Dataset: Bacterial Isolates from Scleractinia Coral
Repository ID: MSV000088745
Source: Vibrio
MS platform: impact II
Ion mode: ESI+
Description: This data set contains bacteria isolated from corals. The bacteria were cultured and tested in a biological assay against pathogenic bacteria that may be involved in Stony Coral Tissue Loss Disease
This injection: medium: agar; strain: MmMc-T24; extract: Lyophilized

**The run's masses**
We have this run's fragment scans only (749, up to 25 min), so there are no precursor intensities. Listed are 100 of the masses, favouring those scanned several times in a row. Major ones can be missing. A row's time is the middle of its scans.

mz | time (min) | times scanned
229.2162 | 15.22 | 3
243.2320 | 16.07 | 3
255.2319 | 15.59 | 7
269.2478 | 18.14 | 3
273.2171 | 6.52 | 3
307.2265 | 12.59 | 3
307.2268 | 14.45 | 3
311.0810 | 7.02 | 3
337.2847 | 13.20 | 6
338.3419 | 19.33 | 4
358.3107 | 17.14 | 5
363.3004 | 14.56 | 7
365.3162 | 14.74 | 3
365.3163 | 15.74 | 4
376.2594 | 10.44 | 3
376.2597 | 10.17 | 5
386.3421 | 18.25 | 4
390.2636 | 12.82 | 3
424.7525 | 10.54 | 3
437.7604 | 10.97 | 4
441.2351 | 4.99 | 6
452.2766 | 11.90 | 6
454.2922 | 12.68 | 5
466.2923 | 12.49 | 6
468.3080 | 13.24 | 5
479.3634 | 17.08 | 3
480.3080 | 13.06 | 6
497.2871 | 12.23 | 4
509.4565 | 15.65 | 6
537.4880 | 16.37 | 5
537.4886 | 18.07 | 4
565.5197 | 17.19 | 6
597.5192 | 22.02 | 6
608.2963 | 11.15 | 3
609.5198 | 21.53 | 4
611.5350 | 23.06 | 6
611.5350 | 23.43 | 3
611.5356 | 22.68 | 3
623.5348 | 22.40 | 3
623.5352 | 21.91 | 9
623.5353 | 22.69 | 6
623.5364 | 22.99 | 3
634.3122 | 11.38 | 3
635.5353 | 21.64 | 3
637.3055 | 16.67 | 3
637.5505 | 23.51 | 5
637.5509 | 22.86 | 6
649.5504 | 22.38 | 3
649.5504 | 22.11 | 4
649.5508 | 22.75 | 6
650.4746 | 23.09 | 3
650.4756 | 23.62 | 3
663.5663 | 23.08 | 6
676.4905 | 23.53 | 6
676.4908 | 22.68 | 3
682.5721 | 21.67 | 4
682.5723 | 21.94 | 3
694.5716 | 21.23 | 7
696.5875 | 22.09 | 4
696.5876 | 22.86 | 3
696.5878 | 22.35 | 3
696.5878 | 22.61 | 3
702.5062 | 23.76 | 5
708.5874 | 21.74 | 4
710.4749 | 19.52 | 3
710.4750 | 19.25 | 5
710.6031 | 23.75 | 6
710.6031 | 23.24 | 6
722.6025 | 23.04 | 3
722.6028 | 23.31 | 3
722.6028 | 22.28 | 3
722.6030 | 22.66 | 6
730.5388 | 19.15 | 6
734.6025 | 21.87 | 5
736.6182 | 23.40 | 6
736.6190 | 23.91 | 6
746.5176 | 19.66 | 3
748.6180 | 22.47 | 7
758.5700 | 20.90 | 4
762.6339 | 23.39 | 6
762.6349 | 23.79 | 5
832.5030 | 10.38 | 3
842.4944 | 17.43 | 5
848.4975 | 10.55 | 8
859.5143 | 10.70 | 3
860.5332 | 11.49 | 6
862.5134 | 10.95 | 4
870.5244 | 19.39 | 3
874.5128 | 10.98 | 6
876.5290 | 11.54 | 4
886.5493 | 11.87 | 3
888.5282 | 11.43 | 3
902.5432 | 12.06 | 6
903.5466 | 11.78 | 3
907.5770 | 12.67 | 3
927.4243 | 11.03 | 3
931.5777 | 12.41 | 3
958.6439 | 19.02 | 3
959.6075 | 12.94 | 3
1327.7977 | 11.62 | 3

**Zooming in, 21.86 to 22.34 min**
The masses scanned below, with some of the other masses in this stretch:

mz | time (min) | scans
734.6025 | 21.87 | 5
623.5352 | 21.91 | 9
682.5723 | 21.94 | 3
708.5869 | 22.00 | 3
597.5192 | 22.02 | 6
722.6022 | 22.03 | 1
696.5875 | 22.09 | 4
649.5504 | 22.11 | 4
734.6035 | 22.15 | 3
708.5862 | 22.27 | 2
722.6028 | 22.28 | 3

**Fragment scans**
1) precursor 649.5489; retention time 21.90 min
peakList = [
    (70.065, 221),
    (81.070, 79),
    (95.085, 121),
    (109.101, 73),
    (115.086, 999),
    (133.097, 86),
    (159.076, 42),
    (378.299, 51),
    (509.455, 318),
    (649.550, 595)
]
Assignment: Likely formula C39H72N2O5 ([M+H]+, ion C39H73N2O5+). Estimated probability 0.92.
Possible structures for C39H72N2O5 [M+H]+ (probability):
- 0.06 CCCCCCC=CCCCCCCCC(=O)OC(C=CCCCCCCCC)CCCCCCC(=O)NC(CCCN)C(=O)O
- 0.06 CCCCCC=CCC=CCCCCCCCC(=O)OC(CCCCCCCC)CCCCCCC(=O)NC(CCCN)C(=O)O
- 0.88 not listed
Peak formulas, by exact mass:
- 70.065 C4H8N+
- 81.070 C6H9+
- 95.085 C7H11+
- 109.101 C8H13+
- 115.086 C5H11N2O+
- 133.097 C5H13N2O2+
- 159.076 C6H11N2O3+
- 378.299 C23H40NO3+
- 509.455 C32H61O4+
- 649.550 C39H73N2O5+ precursor

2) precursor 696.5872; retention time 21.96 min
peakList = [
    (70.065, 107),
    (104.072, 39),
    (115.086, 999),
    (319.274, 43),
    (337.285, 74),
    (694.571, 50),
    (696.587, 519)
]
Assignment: Best ion formula, uncertain: C40H78N3O6+. Estimated probability 0.64.
Peak formulas, by exact mass:
- 70.065 C4H8N+
- 115.086 C5H11N2O+
- 319.274 C20H35N2O+
- 337.285 C20H37N2O2+
- 696.587 C40H78N3O6+ precursor

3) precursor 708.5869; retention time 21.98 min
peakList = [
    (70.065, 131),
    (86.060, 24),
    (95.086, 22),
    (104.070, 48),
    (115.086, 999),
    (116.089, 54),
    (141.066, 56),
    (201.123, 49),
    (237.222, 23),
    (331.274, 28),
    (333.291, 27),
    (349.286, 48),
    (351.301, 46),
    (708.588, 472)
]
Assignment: By mass alone: 141.066 C6H9N2O2+, 115.086 C5H11N2O+, 70.065 C4H8N+.

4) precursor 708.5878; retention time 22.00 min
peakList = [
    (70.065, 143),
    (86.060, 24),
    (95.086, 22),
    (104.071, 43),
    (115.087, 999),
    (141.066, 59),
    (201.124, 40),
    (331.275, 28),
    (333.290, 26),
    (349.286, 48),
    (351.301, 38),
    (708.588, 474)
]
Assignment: By mass alone: 141.066 C6H9N2O2+, 115.087 C5H11N2O+, 70.065 C4H8N+.

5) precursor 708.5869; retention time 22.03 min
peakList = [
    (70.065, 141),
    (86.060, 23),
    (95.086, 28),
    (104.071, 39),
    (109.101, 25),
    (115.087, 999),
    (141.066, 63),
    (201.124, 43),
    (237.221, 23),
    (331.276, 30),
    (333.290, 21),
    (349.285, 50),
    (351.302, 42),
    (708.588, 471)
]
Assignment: By mass alone: 141.066 C6H9N2O2+, 115.087 C5H11N2O+, 70.065 C4H8N+.

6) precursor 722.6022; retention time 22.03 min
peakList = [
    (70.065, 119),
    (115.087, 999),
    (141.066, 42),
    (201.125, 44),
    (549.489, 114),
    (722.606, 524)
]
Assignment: By mass alone: 115.087 C5H11N2O+, 70.065 C4H8N+.

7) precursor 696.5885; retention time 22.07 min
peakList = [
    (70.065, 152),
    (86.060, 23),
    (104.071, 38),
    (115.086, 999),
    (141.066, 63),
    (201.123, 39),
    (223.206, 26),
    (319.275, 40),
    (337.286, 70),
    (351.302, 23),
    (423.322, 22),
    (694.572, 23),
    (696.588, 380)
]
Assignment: Best ion formula, uncertain: C40H78N3O6+. Estimated probability 0.64.
Peak formulas, by exact mass:
- 70.065 C4H8N+
- 115.086 C5H11N2O+
- 141.066 C6H9N2O2+
- 337.286 C20H37N2O2+
- 696.588 C40H78N3O6+ precursor

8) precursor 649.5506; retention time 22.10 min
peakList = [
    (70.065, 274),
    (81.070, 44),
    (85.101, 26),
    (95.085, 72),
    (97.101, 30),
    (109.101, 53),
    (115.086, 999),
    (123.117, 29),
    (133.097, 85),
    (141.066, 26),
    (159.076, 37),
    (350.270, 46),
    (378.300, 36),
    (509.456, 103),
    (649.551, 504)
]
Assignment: Likely formula C39H72N2O5 ([M+H]+, ion C39H73N2O5+). Estimated probability 0.92.
Possible structures for C39H72N2O5 [M+H]+ (probability):
- 0.06 CCCCCCC=CCCCCCCCC(=O)OC(C=CCCCCCCCC)CCCCCCC(=O)NC(CCCN)C(=O)O
- 0.06 CCCCCC=CCC=CCCCCCCCC(=O)OC(CCCCCCCC)CCCCCCC(=O)NC(CCCN)C(=O)O
- 0.88 not listed
Peak formulas, by exact mass:
- 70.065 C4H8N+
- 81.070 C6H9+
- 95.085 C7H11+
- 109.101 C8H13+
- 115.086 C5H11N2O+
- 133.097 C5H13N2O2+
- 350.270 C21H36NO3+
- 509.456 C32H61O4+
- 649.551 C39H73N2O5+ precursor

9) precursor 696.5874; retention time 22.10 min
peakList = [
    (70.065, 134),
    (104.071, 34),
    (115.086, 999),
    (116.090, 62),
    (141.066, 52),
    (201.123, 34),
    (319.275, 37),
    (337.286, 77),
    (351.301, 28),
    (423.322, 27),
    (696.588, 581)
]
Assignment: Best ion formula, uncertain: C40H78N3O6+. Estimated probability 0.64.
Peak formulas, by exact mass:
- 70.065 C4H8N+
- 115.086 C5H11N2O+
- 141.066 C6H9N2O2+
- 337.286 C20H37N2O2+
- 696.588 C40H78N3O6+ precursor

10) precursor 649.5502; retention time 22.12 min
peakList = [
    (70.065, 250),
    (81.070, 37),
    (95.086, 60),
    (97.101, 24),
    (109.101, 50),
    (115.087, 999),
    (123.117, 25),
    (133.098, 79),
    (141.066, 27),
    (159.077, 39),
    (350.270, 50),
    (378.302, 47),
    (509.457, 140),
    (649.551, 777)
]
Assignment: Likely formula C39H72N2O5 ([M+H]+, ion C39H73N2O5+). Estimated probability 0.92.
Possible structures for C39H72N2O5 [M+H]+ (probability):
- 0.06 CCCCCCC=CCCCCCCCC(=O)OC(C=CCCCCCCCC)CCCCCCC(=O)NC(CCCN)C(=O)O
- 0.06 CCCCCC=CCC=CCCCCCCCC(=O)OC(CCCCCCCC)CCCCCCC(=O)NC(CCCN)C(=O)O
- 0.88 not listed
Peak formulas, by exact mass:
- 70.065 C4H8N+
- 95.086 C7H11+
- 109.101 C8H13+
- 115.087 C5H11N2O+
- 133.098 C5H13N2O2+
- 350.270 C21H36NO3+
- 378.302 C23H40NO3+
- 509.457 C32H61O4+
- 649.551 C39H73N2O5+ precursor

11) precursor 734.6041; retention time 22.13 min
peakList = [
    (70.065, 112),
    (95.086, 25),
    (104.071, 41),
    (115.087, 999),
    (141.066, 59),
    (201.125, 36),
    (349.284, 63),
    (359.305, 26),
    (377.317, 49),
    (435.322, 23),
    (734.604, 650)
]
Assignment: By mass alone: 141.066 C6H9N2O2+, 115.087 C5H11N2O+, 70.065 C4H8N+. Formula candidates: C43H80N3O6+, score 0.33.

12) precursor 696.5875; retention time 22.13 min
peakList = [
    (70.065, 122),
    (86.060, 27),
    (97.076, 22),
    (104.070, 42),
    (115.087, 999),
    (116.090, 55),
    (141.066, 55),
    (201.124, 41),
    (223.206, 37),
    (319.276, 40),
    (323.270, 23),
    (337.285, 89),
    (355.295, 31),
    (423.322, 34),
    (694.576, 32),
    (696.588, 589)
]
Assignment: Best ion formula, uncertain: C40H78N3O6+. Estimated probability 0.64.
Peak formulas, by exact mass:
- 70.065 C4H8N+
- 104.070 C4H10NO2+
- 115.087 C5H11N2O+
- 141.066 C6H9N2O2+
- 201.124 C9H17N2O3+
- 319.276 C20H35N2O+
- 337.285 C20H37N2O2+
- 696.588 C40H78N3O6+ precursor

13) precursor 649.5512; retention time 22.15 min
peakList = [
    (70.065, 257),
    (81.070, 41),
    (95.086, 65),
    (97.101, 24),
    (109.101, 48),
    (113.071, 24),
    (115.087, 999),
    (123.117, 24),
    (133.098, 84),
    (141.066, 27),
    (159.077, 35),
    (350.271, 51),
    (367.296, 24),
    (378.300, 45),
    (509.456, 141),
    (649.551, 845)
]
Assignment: Likely formula C39H72N2O5 ([M+H]+, ion C39H73N2O5+). Estimated probability 0.92.
Possible structures for C39H72N2O5 [M+H]+ (probability):
- 0.06 CCCCCCC=CCCCCCCCC(=O)OC(C=CCCCCCCCC)CCCCCCC(=O)NC(CCCN)C(=O)O
- 0.06 CCCCCC=CCC=CCCCCCCCC(=O)OC(CCCCCCCC)CCCCCCC(=O)NC(CCCN)C(=O)O
- 0.88 not listed
Peak formulas, by exact mass:
- 70.065 C4H8N+
- 81.070 C6H9+
- 95.086 C7H11+
- 109.101 C8H13+
- 115.087 C5H11N2O+
- 133.098 C5H13N2O2+
- 378.300 C23H40NO3+
- 509.456 C32H61O4+
- 649.551 C39H73N2O5+ precursor

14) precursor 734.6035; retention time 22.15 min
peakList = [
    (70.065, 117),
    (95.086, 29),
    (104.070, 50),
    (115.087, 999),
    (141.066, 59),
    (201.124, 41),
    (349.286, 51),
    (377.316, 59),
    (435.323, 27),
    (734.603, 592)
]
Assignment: By mass alone: 141.066 C6H9N2O2+, 115.087 C5H11N2O+, 104.070 C4H10NO2+, 70.065 C4H8N+. Formula candidates: C43H80N3O6+, score 0.13.

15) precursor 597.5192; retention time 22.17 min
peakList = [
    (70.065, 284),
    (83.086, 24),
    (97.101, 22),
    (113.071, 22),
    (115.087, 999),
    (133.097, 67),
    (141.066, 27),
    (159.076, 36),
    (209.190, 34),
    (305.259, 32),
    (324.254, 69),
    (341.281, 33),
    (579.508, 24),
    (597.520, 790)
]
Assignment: Likely formula C35H68N2O5 ([M+H]+, ion C35H69N2O5+). Estimated probability 0.99. Likely class: Carboxylic acids and derivatives.
Possible structures for C35H68N2O5 [M+H]+ (probability):
- 0.17 CCCCCCCCCCCCCCCC(=O)OC(CCCCCCCCCCC)CC(=O)NC(CCCN)C(=O)O (in silico)
- 0.13 CCCCCCCCCCCCCCCC(=O)OC(CCCCCC)CCCCCCC(=O)NC(CCCN)C(=O)O
- 0.70 not listed
Peak formulas, by exact mass:
- 70.065 C4H8N+
- 115.087 C5H11N2O+
- 133.097 C5H13N2O2+
- 324.254 C19H34NO3+
- 597.520 C35H69N2O5+ precursor

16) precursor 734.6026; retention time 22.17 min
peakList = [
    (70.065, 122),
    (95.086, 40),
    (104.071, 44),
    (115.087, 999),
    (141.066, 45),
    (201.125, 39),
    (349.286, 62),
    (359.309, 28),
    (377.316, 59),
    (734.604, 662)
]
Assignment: By mass alone: 115.087 C5H11N2O+, 70.065 C4H8N+.

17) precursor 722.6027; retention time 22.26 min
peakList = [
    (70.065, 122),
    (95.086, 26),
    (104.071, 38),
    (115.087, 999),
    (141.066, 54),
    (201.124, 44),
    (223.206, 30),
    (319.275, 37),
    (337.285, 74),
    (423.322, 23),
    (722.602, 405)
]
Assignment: By mass alone: 141.066 C6H9N2O2+, 115.087 C5H11N2O+, 70.065 C4H8N+. Formula candidates: C42H80N3O6+, score 0.09.

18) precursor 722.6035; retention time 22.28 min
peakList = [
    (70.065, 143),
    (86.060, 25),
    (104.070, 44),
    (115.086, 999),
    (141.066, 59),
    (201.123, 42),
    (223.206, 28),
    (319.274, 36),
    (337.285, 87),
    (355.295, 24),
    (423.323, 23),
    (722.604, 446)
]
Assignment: By mass alone: 141.066 C6H9N2O2+, 115.086 C5H11N2O+, 70.065 C4H8N+. Formula candidates: C42H80N3O6+, score 0.13.

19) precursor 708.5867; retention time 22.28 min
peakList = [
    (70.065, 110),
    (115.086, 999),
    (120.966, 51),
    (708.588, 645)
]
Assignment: Best ion formula, uncertain: C45H78N3OS+. Estimated probability 0.64.
Peak formulas, by exact mass:
- 70.065 C4H8N+
- 115.086 C5H11N2O+
- 708.588 C45H78N3OS+ precursor

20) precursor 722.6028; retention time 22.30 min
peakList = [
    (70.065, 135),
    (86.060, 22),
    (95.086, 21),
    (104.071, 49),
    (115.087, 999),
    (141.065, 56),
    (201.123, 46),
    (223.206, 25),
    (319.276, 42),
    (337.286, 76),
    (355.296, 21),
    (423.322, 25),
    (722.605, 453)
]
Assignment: By mass alone: 141.065 C6H9N2O2+, 115.087 C5H11N2O+, 70.065 C4H8N+. Formula candidates: C42H80N3O6+, score 0.12.

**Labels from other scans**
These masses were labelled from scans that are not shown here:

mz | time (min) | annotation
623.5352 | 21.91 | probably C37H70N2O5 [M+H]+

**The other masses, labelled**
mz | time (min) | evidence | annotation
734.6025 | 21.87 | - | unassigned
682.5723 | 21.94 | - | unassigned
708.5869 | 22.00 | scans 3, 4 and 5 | unassigned
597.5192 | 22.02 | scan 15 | probably C35H68N2O5 [M+H]+
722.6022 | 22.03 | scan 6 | unassigned
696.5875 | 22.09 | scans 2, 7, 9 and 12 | tentatively C40H78N3O6+
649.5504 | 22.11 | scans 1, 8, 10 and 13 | probably C39H72N2O5 [M+H]+
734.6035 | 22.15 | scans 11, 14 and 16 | unassigned
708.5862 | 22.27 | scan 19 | tentatively C45H78N3OS+
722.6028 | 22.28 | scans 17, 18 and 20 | unassigned